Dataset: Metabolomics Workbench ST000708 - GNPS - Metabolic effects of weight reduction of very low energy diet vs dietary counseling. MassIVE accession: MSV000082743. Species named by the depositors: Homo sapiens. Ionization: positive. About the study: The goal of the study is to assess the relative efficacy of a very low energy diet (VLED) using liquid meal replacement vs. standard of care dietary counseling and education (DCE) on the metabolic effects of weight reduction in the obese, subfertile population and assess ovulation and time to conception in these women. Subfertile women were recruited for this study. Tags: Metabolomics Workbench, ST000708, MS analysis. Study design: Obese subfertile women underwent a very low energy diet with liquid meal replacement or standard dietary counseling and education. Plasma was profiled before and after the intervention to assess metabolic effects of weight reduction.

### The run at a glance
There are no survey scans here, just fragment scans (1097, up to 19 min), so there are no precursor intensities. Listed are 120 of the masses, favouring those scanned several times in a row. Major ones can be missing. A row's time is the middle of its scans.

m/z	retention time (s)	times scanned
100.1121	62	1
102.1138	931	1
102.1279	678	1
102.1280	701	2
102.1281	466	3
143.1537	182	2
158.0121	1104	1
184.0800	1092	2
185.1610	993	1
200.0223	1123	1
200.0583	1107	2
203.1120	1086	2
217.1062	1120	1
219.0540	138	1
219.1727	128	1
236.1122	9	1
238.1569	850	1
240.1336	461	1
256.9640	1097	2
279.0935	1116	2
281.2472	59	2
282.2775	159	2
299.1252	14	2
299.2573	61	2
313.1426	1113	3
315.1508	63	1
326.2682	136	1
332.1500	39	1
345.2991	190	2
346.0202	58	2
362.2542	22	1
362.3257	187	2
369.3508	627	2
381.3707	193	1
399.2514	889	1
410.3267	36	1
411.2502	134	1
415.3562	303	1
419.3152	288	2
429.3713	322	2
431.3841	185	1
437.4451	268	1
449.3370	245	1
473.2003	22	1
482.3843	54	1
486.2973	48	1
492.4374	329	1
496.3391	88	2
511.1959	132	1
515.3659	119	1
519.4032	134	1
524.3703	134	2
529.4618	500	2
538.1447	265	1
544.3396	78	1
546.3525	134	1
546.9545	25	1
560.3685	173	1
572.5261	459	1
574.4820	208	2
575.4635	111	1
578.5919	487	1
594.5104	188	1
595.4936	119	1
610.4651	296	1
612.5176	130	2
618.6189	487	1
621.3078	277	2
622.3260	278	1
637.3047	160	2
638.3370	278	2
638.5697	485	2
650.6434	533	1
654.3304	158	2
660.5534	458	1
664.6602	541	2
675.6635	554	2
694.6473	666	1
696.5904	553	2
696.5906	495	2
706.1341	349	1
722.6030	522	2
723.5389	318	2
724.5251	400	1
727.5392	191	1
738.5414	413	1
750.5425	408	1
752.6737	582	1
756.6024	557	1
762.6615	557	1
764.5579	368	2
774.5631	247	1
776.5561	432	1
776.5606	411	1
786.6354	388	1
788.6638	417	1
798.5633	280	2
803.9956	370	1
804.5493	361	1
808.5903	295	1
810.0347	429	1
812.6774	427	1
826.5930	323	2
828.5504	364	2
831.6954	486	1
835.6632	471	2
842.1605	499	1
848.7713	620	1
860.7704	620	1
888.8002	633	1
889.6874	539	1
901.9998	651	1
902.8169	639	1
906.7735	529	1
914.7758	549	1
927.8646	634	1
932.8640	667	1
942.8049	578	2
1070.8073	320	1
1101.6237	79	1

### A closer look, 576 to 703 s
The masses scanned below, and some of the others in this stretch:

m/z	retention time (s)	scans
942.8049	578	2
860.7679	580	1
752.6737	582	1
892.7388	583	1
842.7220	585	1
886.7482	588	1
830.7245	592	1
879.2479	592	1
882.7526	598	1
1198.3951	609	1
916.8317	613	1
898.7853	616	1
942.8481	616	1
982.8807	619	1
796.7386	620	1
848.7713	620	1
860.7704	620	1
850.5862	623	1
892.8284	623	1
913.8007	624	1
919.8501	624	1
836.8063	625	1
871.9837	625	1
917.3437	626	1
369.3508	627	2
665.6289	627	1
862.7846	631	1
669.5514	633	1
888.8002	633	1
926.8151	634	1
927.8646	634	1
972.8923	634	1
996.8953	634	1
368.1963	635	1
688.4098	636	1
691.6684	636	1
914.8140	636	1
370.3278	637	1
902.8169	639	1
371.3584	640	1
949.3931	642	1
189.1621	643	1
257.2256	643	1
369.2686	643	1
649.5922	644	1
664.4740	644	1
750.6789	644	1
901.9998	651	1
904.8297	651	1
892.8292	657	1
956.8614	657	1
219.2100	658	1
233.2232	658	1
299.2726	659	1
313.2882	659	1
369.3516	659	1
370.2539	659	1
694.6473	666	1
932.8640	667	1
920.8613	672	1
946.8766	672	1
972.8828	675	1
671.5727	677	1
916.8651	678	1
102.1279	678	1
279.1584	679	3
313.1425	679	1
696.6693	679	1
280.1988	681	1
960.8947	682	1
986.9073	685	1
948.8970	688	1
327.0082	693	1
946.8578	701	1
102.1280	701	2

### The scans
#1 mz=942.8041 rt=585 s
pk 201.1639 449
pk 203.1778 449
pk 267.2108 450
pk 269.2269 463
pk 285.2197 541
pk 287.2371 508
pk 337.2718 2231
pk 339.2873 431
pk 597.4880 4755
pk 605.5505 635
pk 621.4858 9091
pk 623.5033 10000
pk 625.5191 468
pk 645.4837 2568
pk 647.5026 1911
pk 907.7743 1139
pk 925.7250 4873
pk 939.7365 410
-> Tentative composition C57H109NNaO7+. Another ion of the same compound would help confirm this.

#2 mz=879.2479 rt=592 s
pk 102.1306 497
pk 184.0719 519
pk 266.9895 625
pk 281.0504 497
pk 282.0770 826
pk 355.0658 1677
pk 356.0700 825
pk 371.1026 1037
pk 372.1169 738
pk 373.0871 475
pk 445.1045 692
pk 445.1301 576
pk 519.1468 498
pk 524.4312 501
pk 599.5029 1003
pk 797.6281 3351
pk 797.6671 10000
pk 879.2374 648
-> Reads as siloxane background ion. This scan alone may not settle the call.

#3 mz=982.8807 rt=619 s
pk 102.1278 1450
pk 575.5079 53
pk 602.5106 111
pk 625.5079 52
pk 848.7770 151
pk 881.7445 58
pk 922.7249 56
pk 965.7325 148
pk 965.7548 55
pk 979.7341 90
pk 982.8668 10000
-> Tentative composition C63H116NO6+. This scan alone may not settle the call.
Peak assignments:
- 602.5106: C38H68NO4+
- 982.8668: precursor

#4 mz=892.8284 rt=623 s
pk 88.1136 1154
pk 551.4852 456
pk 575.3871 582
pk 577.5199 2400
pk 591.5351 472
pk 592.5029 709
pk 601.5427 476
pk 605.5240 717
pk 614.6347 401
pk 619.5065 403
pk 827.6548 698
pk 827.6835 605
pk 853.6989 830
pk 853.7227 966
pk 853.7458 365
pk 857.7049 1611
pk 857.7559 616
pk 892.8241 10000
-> C56H110NO6+; most likely C56H106O6 as [M+NH4]+. No structure assigned.

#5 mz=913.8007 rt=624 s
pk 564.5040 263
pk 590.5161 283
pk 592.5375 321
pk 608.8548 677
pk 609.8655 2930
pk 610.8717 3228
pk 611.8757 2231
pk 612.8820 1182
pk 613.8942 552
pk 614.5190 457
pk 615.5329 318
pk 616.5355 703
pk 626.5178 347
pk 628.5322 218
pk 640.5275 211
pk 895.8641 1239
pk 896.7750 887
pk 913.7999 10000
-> Tentative composition C58H106NO6+. What was isolated is the M+1 isotope of that ion.

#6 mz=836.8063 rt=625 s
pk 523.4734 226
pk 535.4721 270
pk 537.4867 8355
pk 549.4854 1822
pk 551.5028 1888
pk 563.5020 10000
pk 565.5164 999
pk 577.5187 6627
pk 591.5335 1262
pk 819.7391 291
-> Tentative composition C53H106NO5+.

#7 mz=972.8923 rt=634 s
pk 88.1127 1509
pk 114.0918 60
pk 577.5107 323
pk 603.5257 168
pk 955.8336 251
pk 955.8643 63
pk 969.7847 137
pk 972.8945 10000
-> Tentative composition C62H118NO6+. This scan alone may not settle the call.
Peak assignments:
- 955.8643: C62H115O6+ (NH3 lost)
- 972.8945: precursor

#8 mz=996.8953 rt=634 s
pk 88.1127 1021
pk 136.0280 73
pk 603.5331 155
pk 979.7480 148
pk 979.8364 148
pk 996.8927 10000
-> Tentative composition C64H118NO6+. Class: Glycerolipids.
Peak assignments:
- 603.5331: C39H71O4+
- 996.8927: precursor

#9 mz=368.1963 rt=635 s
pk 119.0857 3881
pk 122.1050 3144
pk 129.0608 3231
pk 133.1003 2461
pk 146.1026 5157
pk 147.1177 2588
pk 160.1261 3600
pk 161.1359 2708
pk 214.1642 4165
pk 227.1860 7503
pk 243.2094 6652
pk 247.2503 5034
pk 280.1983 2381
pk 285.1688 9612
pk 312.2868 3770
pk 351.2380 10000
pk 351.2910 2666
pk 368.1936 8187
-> Small ions: 147.1177 C11H15+, 119.0857 C9H11+.

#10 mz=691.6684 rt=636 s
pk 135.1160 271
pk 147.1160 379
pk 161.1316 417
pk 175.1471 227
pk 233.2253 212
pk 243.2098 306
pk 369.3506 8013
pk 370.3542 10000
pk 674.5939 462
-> Formula candidates: C44H87N2O3+, score 0.38.

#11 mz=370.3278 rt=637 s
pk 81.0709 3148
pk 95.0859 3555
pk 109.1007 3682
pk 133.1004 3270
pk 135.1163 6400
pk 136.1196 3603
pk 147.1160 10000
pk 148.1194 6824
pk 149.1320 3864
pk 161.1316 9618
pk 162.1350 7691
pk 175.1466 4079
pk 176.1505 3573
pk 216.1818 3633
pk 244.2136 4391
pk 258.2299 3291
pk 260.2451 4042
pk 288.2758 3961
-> Small ions: 161.1316 C12H17+, 149.1320 C11H17+, 147.1160 C11H15+, 135.1163 C10H15+, 133.1004 C10H13+, 109.1007 C8H13+, 95.0859 C7H11+, 81.0709 C6H9+.

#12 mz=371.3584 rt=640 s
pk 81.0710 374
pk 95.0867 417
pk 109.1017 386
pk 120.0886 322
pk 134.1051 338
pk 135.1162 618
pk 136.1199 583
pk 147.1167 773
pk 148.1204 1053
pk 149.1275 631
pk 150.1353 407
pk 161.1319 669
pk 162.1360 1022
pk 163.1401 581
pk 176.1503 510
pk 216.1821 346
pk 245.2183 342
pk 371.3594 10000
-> Small ions: 161.1319 C12H17+, 149.1275 C6H17N2O2+, 147.1167 C11H15+, 135.1162 C10H15+, 109.1017 C8H13+.

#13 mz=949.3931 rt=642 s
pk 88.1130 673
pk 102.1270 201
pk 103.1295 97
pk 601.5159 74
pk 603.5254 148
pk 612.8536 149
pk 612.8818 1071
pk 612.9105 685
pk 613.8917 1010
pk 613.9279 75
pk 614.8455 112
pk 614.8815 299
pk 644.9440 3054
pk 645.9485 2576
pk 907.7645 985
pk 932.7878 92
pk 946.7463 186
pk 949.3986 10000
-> Small ions: 102.1270 C6H16N+, 88.1130 C5H14N+.

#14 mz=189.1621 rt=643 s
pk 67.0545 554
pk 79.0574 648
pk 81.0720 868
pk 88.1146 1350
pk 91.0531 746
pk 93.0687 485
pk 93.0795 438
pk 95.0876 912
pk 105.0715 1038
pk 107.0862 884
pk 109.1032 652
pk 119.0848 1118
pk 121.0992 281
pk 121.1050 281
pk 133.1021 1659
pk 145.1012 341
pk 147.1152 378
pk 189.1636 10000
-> Tentative composition C14H21+.

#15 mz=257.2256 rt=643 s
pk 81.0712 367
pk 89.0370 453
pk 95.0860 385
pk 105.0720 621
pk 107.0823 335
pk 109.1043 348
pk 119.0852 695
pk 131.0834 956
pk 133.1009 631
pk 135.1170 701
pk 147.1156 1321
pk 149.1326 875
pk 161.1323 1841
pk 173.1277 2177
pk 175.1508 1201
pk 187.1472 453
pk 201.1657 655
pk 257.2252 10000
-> The ion is C19H29+.

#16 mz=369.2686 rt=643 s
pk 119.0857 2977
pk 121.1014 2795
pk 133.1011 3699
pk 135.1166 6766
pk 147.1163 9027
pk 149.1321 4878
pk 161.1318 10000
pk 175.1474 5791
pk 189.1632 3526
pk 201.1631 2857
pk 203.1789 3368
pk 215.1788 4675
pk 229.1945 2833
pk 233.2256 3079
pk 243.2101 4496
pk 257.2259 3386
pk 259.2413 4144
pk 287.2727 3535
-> Small ions: 161.1318 C12H17+, 149.1321 C11H17+, 147.1163 C11H15+, 135.1166 C10H15+, 133.1011 C10H13+, 121.1014 C9H13+, 119.0857 C9H11+.

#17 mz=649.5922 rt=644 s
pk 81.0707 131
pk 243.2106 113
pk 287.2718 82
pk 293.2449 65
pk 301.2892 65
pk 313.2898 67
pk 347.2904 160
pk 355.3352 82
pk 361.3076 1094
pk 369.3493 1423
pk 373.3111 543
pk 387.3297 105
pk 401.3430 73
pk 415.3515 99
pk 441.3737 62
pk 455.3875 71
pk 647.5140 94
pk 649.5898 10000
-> Tentatively the lipid CE 18:2 (C45H76O2, [M+H]+).
Peak assignments:
- 81.0707: C6H9+
- 243.2106: C18H27+
- 287.2718: C21H35+
- 293.2449: C19H33O2+
- 301.2892: C22H37+
- 313.2898: C23H37+
- 355.3352: C26H43+
- 361.3076: C24H41O2+
- 369.3493: C27H45+
- 373.3111: C25H41O2+
- 401.3430: C27H45O2+
- 441.3737: C30H49O2+
- 455.3875: C31H51O2+ (C14H26 lost)
- 649.5898: precursor

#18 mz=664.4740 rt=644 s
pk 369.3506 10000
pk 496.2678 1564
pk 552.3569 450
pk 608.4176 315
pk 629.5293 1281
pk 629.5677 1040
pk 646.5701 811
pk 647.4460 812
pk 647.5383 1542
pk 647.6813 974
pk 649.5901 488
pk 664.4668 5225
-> Formula candidates: C38H66NO8+, score 0.22; C45H62NO3+, score 0.14.

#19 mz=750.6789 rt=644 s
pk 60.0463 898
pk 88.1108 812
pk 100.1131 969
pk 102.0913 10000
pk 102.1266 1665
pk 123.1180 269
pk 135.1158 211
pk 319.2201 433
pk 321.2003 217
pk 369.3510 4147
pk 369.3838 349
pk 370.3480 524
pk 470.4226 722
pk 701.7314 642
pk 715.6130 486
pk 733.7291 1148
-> Small ions: 102.1266 C6H16N+, 88.1108 C5H14N+.

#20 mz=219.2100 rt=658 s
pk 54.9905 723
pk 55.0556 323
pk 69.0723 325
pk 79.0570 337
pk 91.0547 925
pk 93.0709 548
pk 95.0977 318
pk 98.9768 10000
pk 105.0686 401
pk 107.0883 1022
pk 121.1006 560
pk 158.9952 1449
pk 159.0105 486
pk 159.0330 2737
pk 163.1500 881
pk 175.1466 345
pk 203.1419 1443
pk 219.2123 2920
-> Tentative composition C16H27+. The call may need more than this one scan. Some main peaks are unassigned, so the spectrum may be mixed.

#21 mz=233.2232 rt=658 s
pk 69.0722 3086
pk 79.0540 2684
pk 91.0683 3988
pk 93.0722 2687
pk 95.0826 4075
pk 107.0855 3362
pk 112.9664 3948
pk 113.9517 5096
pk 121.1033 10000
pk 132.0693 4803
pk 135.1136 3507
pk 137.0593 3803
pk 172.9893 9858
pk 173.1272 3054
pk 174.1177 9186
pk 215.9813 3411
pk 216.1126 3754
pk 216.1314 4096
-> Unassigned.

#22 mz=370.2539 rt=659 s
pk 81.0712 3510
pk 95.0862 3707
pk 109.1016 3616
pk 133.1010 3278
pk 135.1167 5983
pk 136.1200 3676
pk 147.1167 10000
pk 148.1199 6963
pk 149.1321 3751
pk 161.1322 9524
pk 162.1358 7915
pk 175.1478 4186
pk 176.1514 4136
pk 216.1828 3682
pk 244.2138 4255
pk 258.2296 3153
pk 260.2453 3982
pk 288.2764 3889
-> Small ions: 161.1322 C12H17+, 149.1321 C11H17+, 147.1167 C11H15+, 135.1167 C10H15+, 133.1010 C10H13+, 109.1016 C8H13+, 95.0862 C7H11+.

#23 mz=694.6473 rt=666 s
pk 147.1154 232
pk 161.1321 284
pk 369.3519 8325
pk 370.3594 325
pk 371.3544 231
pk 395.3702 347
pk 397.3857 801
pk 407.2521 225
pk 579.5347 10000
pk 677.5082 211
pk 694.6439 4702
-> Tentative composition C47H84NO2+. Class: Steroids and steroid derivatives.
Peak assignments:
- 369.3519: C27H45+
- 579.5347: C40H69NO+•
- 694.6439: precursor

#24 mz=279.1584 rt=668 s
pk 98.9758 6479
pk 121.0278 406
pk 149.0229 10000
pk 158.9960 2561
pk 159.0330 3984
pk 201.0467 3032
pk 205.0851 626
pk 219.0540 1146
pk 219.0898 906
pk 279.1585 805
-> Probably not a sample metabolite as such: calcium adduct ion, CaC10H27N2O4+.

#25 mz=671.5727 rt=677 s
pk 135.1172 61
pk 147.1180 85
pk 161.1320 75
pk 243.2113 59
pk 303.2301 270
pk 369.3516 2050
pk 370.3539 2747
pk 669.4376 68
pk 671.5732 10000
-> Tentatively the lipid CE 18:2 (C45H76O2, [M+Na]+).
Peak assignments:
- 369.3516: C27H45+
- 671.5732: precursor

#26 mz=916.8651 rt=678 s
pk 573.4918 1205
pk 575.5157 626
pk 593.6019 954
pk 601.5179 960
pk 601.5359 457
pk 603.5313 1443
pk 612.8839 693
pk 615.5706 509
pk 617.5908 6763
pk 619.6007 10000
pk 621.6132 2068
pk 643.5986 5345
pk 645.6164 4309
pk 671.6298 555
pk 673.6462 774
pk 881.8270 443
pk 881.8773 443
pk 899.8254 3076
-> Tentative composition C59H114NO5+.
Peak assignments:
- 603.5313: C39H71O4+
- 615.5706: C41H75O3+
- 619.6007: C41H79O3+
- 621.6132: C41H81O3+
- 643.5986: C43H79O3+
- 645.6164: C43H81O3+
- 671.6298: C45H83O3+
- 673.6462: C45H85O3+
- 881.8270: C59H109O4+ (H2O + NH3 lost)

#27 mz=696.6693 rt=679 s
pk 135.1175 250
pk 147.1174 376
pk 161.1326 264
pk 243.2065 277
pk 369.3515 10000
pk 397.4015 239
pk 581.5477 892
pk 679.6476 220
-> Tentatively the lipid CE 20:1 (C47H82O2, [M+NH4]+).
Peak assignments:
- 369.3515: C27H45+

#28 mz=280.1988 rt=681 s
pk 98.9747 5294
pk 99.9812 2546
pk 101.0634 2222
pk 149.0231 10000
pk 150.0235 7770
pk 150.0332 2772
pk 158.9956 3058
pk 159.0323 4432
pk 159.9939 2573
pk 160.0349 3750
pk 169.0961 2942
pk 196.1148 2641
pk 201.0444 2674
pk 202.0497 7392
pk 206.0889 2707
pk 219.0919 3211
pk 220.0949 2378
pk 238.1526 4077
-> Mass differences fit C3H6 to 238.1526.

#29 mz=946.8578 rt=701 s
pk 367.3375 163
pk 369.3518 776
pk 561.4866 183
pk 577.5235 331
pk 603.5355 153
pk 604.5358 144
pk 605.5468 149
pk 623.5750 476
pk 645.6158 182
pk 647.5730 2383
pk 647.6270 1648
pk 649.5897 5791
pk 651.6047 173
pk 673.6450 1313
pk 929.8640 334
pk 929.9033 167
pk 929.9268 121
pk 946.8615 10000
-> Tentative composition C63H112NO4+.
Peak assignments:
- 369.3518: C27H45+
- 623.5750: C43H75O2+
- 647.5730: C45H75O2+
- 649.5897: C45H77O2+
- 673.6450: C45H85O3+
- 946.8615: precursor
Possible structures for C63H108O4 [M+NH4]+ (probability):
- CCCCCC=CCC=CCCCCCCCC(=O)OC(CC=CCCCCCCCC(=O)OC1CCC2(C)C(=CCC3C2CCC2(C)C(C(C)CCCC(C)C)CCC32)C1)CCCCCC (in silico): 0.20
- none of these: 0.80

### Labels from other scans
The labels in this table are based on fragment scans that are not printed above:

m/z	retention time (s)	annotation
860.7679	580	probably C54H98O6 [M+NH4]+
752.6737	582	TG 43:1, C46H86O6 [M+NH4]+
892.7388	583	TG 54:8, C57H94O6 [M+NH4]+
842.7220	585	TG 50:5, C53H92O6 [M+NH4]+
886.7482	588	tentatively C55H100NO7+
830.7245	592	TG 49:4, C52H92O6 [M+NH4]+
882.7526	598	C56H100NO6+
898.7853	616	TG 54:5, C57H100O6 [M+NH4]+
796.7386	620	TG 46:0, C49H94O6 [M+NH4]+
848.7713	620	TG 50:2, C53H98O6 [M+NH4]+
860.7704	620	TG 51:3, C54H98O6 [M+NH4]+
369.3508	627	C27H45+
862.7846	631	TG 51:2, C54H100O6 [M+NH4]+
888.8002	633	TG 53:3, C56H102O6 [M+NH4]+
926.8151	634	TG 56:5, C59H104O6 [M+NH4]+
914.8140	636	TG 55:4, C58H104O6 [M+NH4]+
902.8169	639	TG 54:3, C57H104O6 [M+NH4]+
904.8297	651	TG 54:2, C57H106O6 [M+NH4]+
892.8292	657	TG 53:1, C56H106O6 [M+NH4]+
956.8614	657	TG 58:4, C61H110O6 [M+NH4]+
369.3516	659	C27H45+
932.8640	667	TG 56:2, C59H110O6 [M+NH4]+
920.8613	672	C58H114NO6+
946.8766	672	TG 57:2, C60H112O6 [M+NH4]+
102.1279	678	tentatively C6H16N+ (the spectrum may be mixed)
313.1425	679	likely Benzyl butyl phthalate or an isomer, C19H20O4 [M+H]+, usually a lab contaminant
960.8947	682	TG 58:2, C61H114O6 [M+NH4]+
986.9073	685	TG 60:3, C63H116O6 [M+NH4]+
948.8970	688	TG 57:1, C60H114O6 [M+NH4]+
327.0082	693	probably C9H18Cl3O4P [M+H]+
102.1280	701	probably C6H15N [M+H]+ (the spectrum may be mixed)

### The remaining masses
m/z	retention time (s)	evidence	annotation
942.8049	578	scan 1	tentatively C57H109NNaO7+
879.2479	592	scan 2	probably a siloxane background ion
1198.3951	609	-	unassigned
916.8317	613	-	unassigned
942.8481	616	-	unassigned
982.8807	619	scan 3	tentatively C63H116NO6+
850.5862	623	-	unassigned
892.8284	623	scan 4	probably C56H106O6 [M+NH4]+
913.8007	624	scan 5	perhaps an isotope peak of C58H106NO6+
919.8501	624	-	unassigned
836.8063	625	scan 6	tentatively C53H106NO5+
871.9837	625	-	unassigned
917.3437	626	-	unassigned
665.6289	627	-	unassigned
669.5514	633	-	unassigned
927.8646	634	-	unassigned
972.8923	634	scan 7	tentatively C62H118NO6+
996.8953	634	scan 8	tentatively C64H118NO6+
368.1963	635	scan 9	unassigned
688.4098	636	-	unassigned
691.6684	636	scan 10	unassigned
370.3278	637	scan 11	unassigned
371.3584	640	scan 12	unassigned
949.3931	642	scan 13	unassigned
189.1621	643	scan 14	tentatively C14H21+
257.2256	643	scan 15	probably C19H29+
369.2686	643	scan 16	unassigned
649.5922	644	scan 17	tentatively CE 18:2, C45H76O2 [M+H]+
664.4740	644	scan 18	unassigned
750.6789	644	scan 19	unassigned
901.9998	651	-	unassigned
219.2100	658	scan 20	tentatively C16H27+ (the spectrum may be mixed)
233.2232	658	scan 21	unassigned
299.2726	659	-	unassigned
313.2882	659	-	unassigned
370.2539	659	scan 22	unassigned
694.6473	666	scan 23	tentatively C47H84NO2+
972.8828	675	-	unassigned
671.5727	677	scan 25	tentatively CE 18:2, C45H76O2 [M+Na]+
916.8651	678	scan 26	tentatively C59H114NO5+
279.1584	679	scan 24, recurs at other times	probably a calcium adduct ion (perhaps background, or a peak's tail)
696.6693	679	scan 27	tentatively CE 20:1, C47H82O2 [M+NH4]+
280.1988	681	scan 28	unassigned
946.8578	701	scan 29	tentatively C63H112NO4+